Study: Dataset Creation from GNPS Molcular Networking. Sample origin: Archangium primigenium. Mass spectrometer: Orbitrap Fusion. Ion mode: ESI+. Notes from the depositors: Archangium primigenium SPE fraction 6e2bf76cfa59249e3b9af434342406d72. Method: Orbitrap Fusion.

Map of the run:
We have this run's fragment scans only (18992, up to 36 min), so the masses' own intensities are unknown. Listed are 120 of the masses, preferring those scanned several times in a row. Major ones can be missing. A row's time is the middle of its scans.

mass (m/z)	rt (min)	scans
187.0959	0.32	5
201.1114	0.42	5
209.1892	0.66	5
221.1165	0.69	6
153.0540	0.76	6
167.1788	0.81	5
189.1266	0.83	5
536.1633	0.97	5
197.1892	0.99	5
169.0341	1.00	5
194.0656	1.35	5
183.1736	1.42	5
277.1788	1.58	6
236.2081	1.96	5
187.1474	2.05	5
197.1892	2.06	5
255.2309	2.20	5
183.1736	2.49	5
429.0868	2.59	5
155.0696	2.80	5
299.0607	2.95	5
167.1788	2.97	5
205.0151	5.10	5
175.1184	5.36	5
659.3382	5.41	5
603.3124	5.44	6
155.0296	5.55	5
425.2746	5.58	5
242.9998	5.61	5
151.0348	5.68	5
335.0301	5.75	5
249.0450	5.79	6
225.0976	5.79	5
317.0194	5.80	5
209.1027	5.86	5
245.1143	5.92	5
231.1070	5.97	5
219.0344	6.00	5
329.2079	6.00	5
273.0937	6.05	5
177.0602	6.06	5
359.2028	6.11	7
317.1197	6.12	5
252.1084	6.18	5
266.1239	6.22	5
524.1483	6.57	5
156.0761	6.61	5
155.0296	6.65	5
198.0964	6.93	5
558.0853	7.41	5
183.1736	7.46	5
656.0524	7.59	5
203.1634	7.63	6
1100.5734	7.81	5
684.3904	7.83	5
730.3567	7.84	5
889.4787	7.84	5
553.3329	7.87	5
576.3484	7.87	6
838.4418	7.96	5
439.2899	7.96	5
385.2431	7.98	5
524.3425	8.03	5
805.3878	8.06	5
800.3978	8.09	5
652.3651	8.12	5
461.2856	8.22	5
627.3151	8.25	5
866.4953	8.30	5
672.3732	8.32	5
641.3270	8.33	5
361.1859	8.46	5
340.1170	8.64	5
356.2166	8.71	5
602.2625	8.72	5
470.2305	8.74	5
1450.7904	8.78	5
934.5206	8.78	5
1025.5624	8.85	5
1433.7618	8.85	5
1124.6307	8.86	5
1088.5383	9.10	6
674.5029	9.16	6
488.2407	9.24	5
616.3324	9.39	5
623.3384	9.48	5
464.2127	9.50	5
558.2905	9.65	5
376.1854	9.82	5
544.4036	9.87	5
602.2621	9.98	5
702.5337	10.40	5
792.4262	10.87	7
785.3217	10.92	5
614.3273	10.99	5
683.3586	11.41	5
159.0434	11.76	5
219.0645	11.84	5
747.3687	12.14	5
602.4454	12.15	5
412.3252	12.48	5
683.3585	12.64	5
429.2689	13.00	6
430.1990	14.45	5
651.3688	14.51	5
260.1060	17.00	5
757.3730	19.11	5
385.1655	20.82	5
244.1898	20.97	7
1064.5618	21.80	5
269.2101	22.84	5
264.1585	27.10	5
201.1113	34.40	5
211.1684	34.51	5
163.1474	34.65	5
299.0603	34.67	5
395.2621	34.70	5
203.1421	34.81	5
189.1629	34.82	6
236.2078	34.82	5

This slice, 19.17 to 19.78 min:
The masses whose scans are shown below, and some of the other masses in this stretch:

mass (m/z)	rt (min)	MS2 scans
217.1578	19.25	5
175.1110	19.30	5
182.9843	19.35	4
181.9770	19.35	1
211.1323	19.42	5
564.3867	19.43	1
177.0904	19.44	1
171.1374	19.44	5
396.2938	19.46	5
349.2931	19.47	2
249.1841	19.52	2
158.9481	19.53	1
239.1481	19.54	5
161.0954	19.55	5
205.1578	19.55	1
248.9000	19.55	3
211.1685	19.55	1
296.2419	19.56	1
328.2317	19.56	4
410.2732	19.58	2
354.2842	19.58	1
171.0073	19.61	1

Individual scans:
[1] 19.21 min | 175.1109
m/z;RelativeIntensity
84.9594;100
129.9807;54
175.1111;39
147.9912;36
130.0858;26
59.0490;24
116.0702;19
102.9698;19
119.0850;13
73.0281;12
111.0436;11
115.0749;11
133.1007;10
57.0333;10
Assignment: Composition C12H15O+; not identified further. Another ion of the same compound would help confirm this. Much of the strong signal is not assigned to this ion.

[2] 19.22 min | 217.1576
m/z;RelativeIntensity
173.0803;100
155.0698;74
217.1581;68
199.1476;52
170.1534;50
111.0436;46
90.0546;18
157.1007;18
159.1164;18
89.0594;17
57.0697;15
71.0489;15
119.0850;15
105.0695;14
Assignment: Tentative composition C15H21O+.

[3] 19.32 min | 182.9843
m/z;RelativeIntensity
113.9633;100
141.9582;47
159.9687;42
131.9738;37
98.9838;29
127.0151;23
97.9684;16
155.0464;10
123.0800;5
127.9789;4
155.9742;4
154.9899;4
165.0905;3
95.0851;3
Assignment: Probably not a sample metabolite as such: iron adduct ion, FeC5H7N2O2+.

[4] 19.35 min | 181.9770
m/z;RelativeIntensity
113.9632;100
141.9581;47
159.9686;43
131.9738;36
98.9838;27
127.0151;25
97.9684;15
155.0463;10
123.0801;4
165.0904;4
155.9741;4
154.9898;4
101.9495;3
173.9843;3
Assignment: Likely inorganic or metal-containing ion.

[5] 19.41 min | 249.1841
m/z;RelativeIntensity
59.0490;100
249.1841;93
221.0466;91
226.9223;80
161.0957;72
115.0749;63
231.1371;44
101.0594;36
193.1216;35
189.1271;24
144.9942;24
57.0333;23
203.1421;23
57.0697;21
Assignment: Losses from the precursor: C2H6O to 203.1421, C4H8 to 193.1216. Low-mass fragments fit 115.0749 C6H11O2+, 101.0594 C5H9O2+, 59.0490 C3H7O+, 57.0697 C4H9+, 57.0333 C3H5O+. No confident formula. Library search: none.

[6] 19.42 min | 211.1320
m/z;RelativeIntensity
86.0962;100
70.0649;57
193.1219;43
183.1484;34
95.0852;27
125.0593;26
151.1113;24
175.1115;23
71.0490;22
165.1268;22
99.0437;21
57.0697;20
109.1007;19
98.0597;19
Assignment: Losses from the precursor: H2O to 193.1219, 2 H2O to 175.1115, CH2O2 to 165.1268, C2H4O2 to 151.1113. Low-mass fragments fit 165.1268 C11H17O+, 151.1113 C10H15O+, 125.0593 C7H9O2+, 109.1007 C8H13+, 99.0437 C5H7O2+, 95.0852 C7H11+, 86.0962 C5H12N+, 71.0490 C4H7O+, 57.0697 C4H9+. Commonly read as 86.0962 (leucine or isoleucine immonium), though other structures fit. No confident formula. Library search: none.

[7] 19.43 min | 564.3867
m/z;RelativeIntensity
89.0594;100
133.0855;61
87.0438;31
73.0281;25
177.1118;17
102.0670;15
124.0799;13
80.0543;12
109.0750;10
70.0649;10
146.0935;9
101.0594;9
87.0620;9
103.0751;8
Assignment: Ranked ion formulas (unconfirmed): C32H54NO7+ 0.63. Under C32H54NO7+: assigned ions: 103.0751 C5H11O2+, 101.0594 C5H9O2+, 87.0438 C4H7O2+, 73.0281 C3H5O2+, 70.0649 C4H8N+. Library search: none.

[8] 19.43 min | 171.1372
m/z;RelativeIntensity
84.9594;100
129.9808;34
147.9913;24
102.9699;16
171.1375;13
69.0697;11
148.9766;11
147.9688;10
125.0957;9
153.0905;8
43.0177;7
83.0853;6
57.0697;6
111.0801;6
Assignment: Likely formula C10H18O2 ([M+H]+, ion C10H19O2+). Much of the strong signal is not assigned to this ion.

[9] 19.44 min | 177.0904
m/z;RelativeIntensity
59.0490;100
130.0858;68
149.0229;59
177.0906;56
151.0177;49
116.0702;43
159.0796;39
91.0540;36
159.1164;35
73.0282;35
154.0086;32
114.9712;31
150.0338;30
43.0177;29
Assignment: Likely formula C11H12O2 ([M+H]+, ion C11H13O2+).

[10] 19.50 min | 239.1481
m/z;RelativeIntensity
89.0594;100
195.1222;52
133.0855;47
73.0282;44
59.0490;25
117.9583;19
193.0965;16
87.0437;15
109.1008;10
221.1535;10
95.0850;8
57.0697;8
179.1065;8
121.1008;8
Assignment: Tentatively pentaethylene glycol, OCCOCCOCCOCCOCCO or a related isomer (C10H22O6, [M+H]+). Likely class: Organooxygen compounds.
Assigned peaks:
- 195.1222 = C8H19O5+ loss of C2H4O
- 133.0855 = C6H13O3+
- 121.1008 = C9H13+
- 109.1008 = C8H13+
- 95.0850 = C7H11+
- 89.0594 = C4H9O2+
- 87.0437 = C4H7O2+
- 73.0282 = C3H5O2+
- 59.0490 = C3H7O+
- 57.0697 = C4H9+
Candidates for C10H22O6 [M+H]+, with the chance of each:
- pentaethylene glycol, OCCOCCOCCOCCOCCO (42%)
- not listed (58%)

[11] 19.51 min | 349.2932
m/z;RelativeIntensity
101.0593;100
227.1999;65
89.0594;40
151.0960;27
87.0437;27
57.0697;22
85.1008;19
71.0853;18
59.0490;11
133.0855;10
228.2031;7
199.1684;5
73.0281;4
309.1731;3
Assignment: Tentatively 2-[2-[2-(2-undecoxyethoxy)ethoxy]ethoxy]ethanol, CCCCCCCCCCCOCCOCCOCCOCCO or a related isomer (C19H40O5, [M+H]+). Likely class: Organooxygen compounds.
Assigned peaks:
- 151.0960 = C6H15O4+
- 101.0593 = C5H9O2+
- 87.0437 = C4H7O2+
- 85.1008 = C6H13+
- 71.0853 = C5H11+
- 59.0490 = C3H7O+
- 57.0697 = C4H9+
Candidates for C19H40O5 [M+H]+, with the chance of each:
- 2-[2-[2-(2-undecoxyethoxy)ethoxy]ethoxy]ethanol, CCCCCCCCCCCOCCOCCOCCOCCO (40%)
- 2-[2-[2-[2-(3-methyldecoxy)ethoxy]ethoxy]ethoxy]ethanol, CCCCCCCC(C)CCOCCOCCOCCOCCO (4%)
- 2-[2-[2-[2-(2-methyldecoxy)ethoxy]ethoxy]ethoxy]ethanol, CCCCCCCCC(C)COCCOCCOCCOCCO (4%)
- not listed (52%)

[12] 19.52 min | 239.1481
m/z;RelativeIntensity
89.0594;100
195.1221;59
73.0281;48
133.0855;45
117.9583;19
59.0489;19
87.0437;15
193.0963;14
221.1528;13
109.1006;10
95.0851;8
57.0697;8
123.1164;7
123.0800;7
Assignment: Tentatively pentaethylene glycol, OCCOCCOCCOCCOCCO or a related isomer (C10H22O6, [M+H]+).
Assigned peaks:
- 195.1221 = C8H19O5+ loss of C2H4O
- 133.0855 = C6H13O3+
- 123.1164 = C9H15+
- 123.0800 = C8H11O+
- 109.1006 = C8H13+
- 95.0851 = C7H11+
- 89.0594 = C4H9O2+
- 87.0437 = C4H7O2+
- 73.0281 = C3H5O2+
- 59.0489 = C3H7O+
- 57.0697 = C4H9+
Candidates for C10H22O6 [M+H]+, with the chance of each:
- pentaethylene glycol, OCCOCCOCCOCCOCCO (42%)
- not listed (58%)

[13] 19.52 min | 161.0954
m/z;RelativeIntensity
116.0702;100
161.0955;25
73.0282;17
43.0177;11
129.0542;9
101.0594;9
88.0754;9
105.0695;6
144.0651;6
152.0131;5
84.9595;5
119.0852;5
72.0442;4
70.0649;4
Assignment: Composition C11H13O+; not identified further. Another ion of the same compound would help confirm this. Much of the strong signal is not assigned to this ion.

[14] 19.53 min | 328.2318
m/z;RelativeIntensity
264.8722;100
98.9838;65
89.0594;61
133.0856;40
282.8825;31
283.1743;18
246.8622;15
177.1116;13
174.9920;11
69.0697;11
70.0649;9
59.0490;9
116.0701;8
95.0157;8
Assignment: Tentative composition C14H34NO7+. Much of the strong signal is not assigned to this ion.

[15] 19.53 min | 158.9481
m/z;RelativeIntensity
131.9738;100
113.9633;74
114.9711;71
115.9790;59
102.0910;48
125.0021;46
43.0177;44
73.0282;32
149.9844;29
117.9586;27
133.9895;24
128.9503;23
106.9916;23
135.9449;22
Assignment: Probably not a sample metabolite as such: iron adduct ion, FeC2H3N2O3+.

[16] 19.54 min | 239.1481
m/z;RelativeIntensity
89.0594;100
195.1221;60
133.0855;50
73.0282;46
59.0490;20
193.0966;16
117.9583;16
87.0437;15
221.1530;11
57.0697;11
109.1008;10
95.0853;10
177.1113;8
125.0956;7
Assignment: Tentatively pentaethylene glycol, OCCOCCOCCOCCOCCO or a related isomer (C10H22O6, [M+H]+). Likely class: Organooxygen compounds.
Assigned peaks:
- 195.1221 = C8H19O5+ loss of C2H4O
- 177.1113 = C8H17O4+ loss of C2H6O2
- 133.0855 = C6H13O3+
- 125.0956 = C8H13O+
- 109.1008 = C8H13+
- 95.0853 = C7H11+
- 89.0594 = C4H9O2+
- 87.0437 = C4H7O2+
- 73.0282 = C3H5O2+
- 59.0490 = C3H7O+
- 57.0697 = C4H9+
Candidates for C10H22O6 [M+H]+, with the chance of each:
- pentaethylene glycol, OCCOCCOCCOCCOCCO (42%)
- not listed (58%)

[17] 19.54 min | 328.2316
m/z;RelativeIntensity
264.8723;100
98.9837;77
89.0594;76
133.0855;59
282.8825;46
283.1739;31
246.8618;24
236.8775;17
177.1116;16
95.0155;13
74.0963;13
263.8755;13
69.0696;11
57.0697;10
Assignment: Tentative composition C14H34NO7+. Much of the strong signal is not assigned to this ion.

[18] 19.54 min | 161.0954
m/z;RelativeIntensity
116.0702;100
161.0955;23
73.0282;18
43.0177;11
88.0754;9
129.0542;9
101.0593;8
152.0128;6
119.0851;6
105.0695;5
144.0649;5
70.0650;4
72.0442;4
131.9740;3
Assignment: Composition C11H13O+; not identified further. Another ion of the same compound would help confirm this. Much of the strong signal is not assigned to this ion.

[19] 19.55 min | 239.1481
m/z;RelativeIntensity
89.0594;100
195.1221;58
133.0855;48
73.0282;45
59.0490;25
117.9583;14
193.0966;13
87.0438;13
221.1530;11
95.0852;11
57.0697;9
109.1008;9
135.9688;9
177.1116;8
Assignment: Tentatively pentaethylene glycol, OCCOCCOCCOCCOCCO or a related isomer (C10H22O6, [M+H]+).
Assigned peaks:
- 195.1221 = C8H19O5+ loss of C2H4O
- 177.1116 = C8H17O4+ loss of C2H6O2
- 133.0855 = C6H13O3+
- 109.1008 = C8H13+
- 95.0852 = C7H11+
- 89.0594 = C4H9O2+
- 87.0438 = C4H7O2+
- 73.0282 = C3H5O2+
- 59.0490 = C3H7O+
- 57.0697 = C4H9+
Candidates for C10H22O6 [M+H]+, with the chance of each:
- pentaethylene glycol, OCCOCCOCCOCCOCCO (42%)
- not listed (58%)

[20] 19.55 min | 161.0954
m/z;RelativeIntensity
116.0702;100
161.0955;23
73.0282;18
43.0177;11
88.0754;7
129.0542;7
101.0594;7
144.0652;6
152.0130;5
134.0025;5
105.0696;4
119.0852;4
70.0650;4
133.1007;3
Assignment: Composition C11H13O+; not identified further. Another ion of the same compound would help confirm this. Much of the strong signal is not assigned to this ion.

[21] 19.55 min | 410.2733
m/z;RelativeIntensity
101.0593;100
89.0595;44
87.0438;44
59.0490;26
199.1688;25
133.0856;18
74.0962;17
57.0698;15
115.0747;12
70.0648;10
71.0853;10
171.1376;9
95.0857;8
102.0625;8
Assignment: Tentative composition C19H40NO8+. The call may need more than this one scan.
Assigned peaks:
- 199.1688 = C12H23O2+
- 171.1376 = C10H19O2+
- 133.0856 = C6H13O3+
- 115.0747 = C6H11O2+
- 101.0593 = C5H9O2+
- 95.0857 = C7H11+
- 89.0595 = C4H9O2+
- 87.0438 = C4H7O2+
- 71.0853 = C5H11+
- 59.0490 = C3H7O+
- 57.0698 = C4H9+

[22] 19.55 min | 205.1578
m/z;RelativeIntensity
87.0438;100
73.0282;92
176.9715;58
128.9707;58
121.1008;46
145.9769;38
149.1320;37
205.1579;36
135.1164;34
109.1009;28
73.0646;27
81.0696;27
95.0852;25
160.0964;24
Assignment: Composition C14H21O+; not identified further. Much of the strong signal is not assigned to this ion.

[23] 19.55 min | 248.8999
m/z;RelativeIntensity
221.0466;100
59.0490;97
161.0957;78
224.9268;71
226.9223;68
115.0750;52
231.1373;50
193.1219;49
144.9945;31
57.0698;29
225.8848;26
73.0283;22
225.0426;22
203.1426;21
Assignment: No confident formula. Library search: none.

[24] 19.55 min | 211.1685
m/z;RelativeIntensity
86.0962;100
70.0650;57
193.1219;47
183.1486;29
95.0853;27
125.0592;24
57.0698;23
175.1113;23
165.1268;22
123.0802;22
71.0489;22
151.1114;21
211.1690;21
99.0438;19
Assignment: Losses from the precursor: C2H6O to 165.1268. Low-mass fragments fit 165.1268 C11H17O+, 151.1114 C10H15O+, 125.0592 C7H9O2+, 123.0802 C8H11O+, 99.0438 C5H7O2+, 95.0853 C7H11+, 71.0489 C4H7O+, 57.0698 C4H9+. No confident formula. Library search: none.

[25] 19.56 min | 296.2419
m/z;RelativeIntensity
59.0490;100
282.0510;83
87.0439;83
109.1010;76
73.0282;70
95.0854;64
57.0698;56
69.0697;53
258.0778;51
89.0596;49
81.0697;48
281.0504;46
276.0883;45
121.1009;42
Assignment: Composition C14H34NO5+; not identified further. A better scan would help confirm this.
Assigned peaks:
- 121.1009 = C9H13+
- 109.1010 = C8H13+
- 95.0854 = C7H11+
- 89.0596 = C4H9O2+
- 87.0439 = C4H7O2+
- 81.0697 = C6H9+
- 73.0282 = C3H5O2+
- 69.0697 = C5H9+
- 59.0490 = C3H7O+
- 57.0698 = C4H9+

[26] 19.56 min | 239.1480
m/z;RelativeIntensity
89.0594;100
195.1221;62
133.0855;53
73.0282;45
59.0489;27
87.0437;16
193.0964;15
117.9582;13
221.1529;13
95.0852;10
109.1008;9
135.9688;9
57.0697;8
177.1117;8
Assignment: Tentatively pentaethylene glycol, OCCOCCOCCOCCOCCO or a related isomer (C10H22O6, [M+H]+). Likely class: Organooxygen compounds.
Assigned peaks:
- 195.1221 = C8H19O5+ loss of C2H4O
- 177.1117 = C8H17O4+ loss of C2H6O2
- 133.0855 = C6H13O3+
- 109.1008 = C8H13+
- 95.0852 = C7H11+
- 89.0594 = C4H9O2+
- 87.0437 = C4H7O2+
- 73.0282 = C3H5O2+
- 59.0489 = C3H7O+
- 57.0697 = C4H9+
Candidates for C10H22O6 [M+H]+, with the chance of each:
- pentaethylene glycol, OCCOCCOCCOCCOCCO (42%)
- not listed (58%)

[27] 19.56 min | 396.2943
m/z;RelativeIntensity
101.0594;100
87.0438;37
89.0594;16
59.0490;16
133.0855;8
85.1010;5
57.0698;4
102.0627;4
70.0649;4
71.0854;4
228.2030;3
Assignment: Likely formula C19H38O7 ([M+NH4]+, ion C19H42NO7+).
Assigned peaks:
- 133.0855 = C6H13O3+
- 101.0594 = C5H9O2+
- 89.0594 = C4H9O2+
- 87.0438 = C4H7O2+
- 85.1010 = C6H13+
- 59.0490 = C3H7O+

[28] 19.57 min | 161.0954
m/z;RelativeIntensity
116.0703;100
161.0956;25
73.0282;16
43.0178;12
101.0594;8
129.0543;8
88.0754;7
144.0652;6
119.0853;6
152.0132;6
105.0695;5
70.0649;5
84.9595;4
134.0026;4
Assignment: Composition C11H13O+; not identified further. Another ion of the same compound would help confirm this. Much of the strong signal is not assigned to this ion.

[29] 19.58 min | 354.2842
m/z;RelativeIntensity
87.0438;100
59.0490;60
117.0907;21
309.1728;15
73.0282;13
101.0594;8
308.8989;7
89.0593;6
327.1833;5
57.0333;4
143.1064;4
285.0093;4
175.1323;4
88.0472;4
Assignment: Likely formula C17H36O6 ([M+NH4]+, ion C17H40NO6+). Likely class: Organooxygen compounds.
Assigned peaks:
- 175.1323 = C9H19O3+
- 143.1064 = C8H15O2+
- 117.0907 = C6H13O2+
- 101.0594 = C5H9O2+
- 89.0593 = C4H9O2+
- 87.0438 = C4H7O2+
- 73.0282 = C3H5O2+
- 59.0490 = C3H7O+
- 57.0333 = C3H5O+
Candidates for C17H36O6 [M+NH4]+, with the chance of each:
- CCOCC(C)OCC(C)OCC(C)OCC(C)OCC(C)O (10%)
- CCOC(C)COC(C)COC(C)COC(C)COC(C)CO (4%)
- not listed (86%)

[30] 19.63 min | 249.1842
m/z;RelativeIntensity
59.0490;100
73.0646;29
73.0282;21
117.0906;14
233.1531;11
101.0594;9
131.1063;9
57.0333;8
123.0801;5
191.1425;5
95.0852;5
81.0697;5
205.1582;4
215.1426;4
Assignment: Composition C16H25O2+; not identified further.
Assigned peaks:
- 233.1531 = C15H21O2+ loss of CH4
- 215.1426 = C15H19O+
- 205.1582 = C14H21O+ loss of C2H4O
- 191.1425 = C13H19O+ loss of C3H6O
- 131.1063 = C7H15O2+
- 123.0801 = C8H11O+
- 117.0906 = C6H13O2+
- 101.0594 = C5H9O2+
- 95.0852 = C7H11+
- 81.0697 = C6H9+
- 73.0646 = C4H9O+
- 73.0282 = C3H5O2+
- 59.0490 = C3H7O+
- 57.0333 = C3H5O+

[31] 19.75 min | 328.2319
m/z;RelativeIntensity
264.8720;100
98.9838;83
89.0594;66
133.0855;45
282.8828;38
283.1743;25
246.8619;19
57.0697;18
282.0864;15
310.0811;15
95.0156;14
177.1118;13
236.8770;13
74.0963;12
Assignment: Tentative composition C14H34NO7+. Much of the strong signal is not assigned to this ion.

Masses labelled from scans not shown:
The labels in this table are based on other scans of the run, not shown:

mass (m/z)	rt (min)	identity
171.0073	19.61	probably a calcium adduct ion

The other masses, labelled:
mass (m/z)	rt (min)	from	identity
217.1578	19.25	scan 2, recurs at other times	tentatively C15H21O+ (perhaps background, or a peak's tail)
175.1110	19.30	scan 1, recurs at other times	probably C12H15O+ (the spectrum may be mixed) (perhaps background, or a peak's tail)
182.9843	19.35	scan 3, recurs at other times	probably an iron adduct ion (perhaps background, or a peak's tail)
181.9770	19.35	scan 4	probably an inorganic or metal-containing ion
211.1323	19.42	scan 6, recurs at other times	no label (perhaps background, or a peak's tail)
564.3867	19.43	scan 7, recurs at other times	no label (perhaps background, or a peak's tail)
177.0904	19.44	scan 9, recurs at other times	probably C11H12O2 [M+H]+ (perhaps background, or a peak's tail)
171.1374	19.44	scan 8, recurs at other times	probably C10H18O2 [M+H]+ (the spectrum may be mixed) (perhaps background, or a peak's tail)
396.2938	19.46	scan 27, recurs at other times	probably C19H38O7 [M+NH4]+ (perhaps background, or a peak's tail)
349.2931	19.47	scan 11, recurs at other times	tentatively 2-[2-[2-(2-undecoxyethoxy)ethoxy]ethoxy]ethanol or an isomer, C19H40O5 [M+H]+, usually a lab contaminant (perhaps background, or a peak's tail)
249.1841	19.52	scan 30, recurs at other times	C16H25O2+ (perhaps background, or a peak's tail)
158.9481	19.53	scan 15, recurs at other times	probably an iron adduct ion (perhaps background, or a peak's tail)
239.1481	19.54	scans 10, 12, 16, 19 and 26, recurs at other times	tentatively pentaethylene glycol or an isomer, C10H22O6 [M+H]+, usually a lab contaminant (perhaps background, or a peak's tail)
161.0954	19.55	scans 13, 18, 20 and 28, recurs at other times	probably C11H13O+ (the spectrum may be mixed) (perhaps background, or a peak's tail)
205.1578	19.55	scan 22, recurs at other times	probably C14H21O+ (the spectrum may be mixed) (perhaps background, or a peak's tail)
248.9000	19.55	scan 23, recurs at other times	no label (perhaps background, or a peak's tail)
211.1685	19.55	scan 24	no label
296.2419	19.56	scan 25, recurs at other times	probably C14H34NO5+ (perhaps background, or a peak's tail)
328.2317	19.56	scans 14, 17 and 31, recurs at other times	tentatively C14H34NO7+ (the spectrum may be mixed) (perhaps background, or a peak's tail)
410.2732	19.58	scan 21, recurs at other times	tentatively C19H40NO8+ (perhaps background, or a peak's tail)
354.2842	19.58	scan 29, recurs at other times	probably C17H36O6 [M+NH4]+ (perhaps background, or a peak's tail)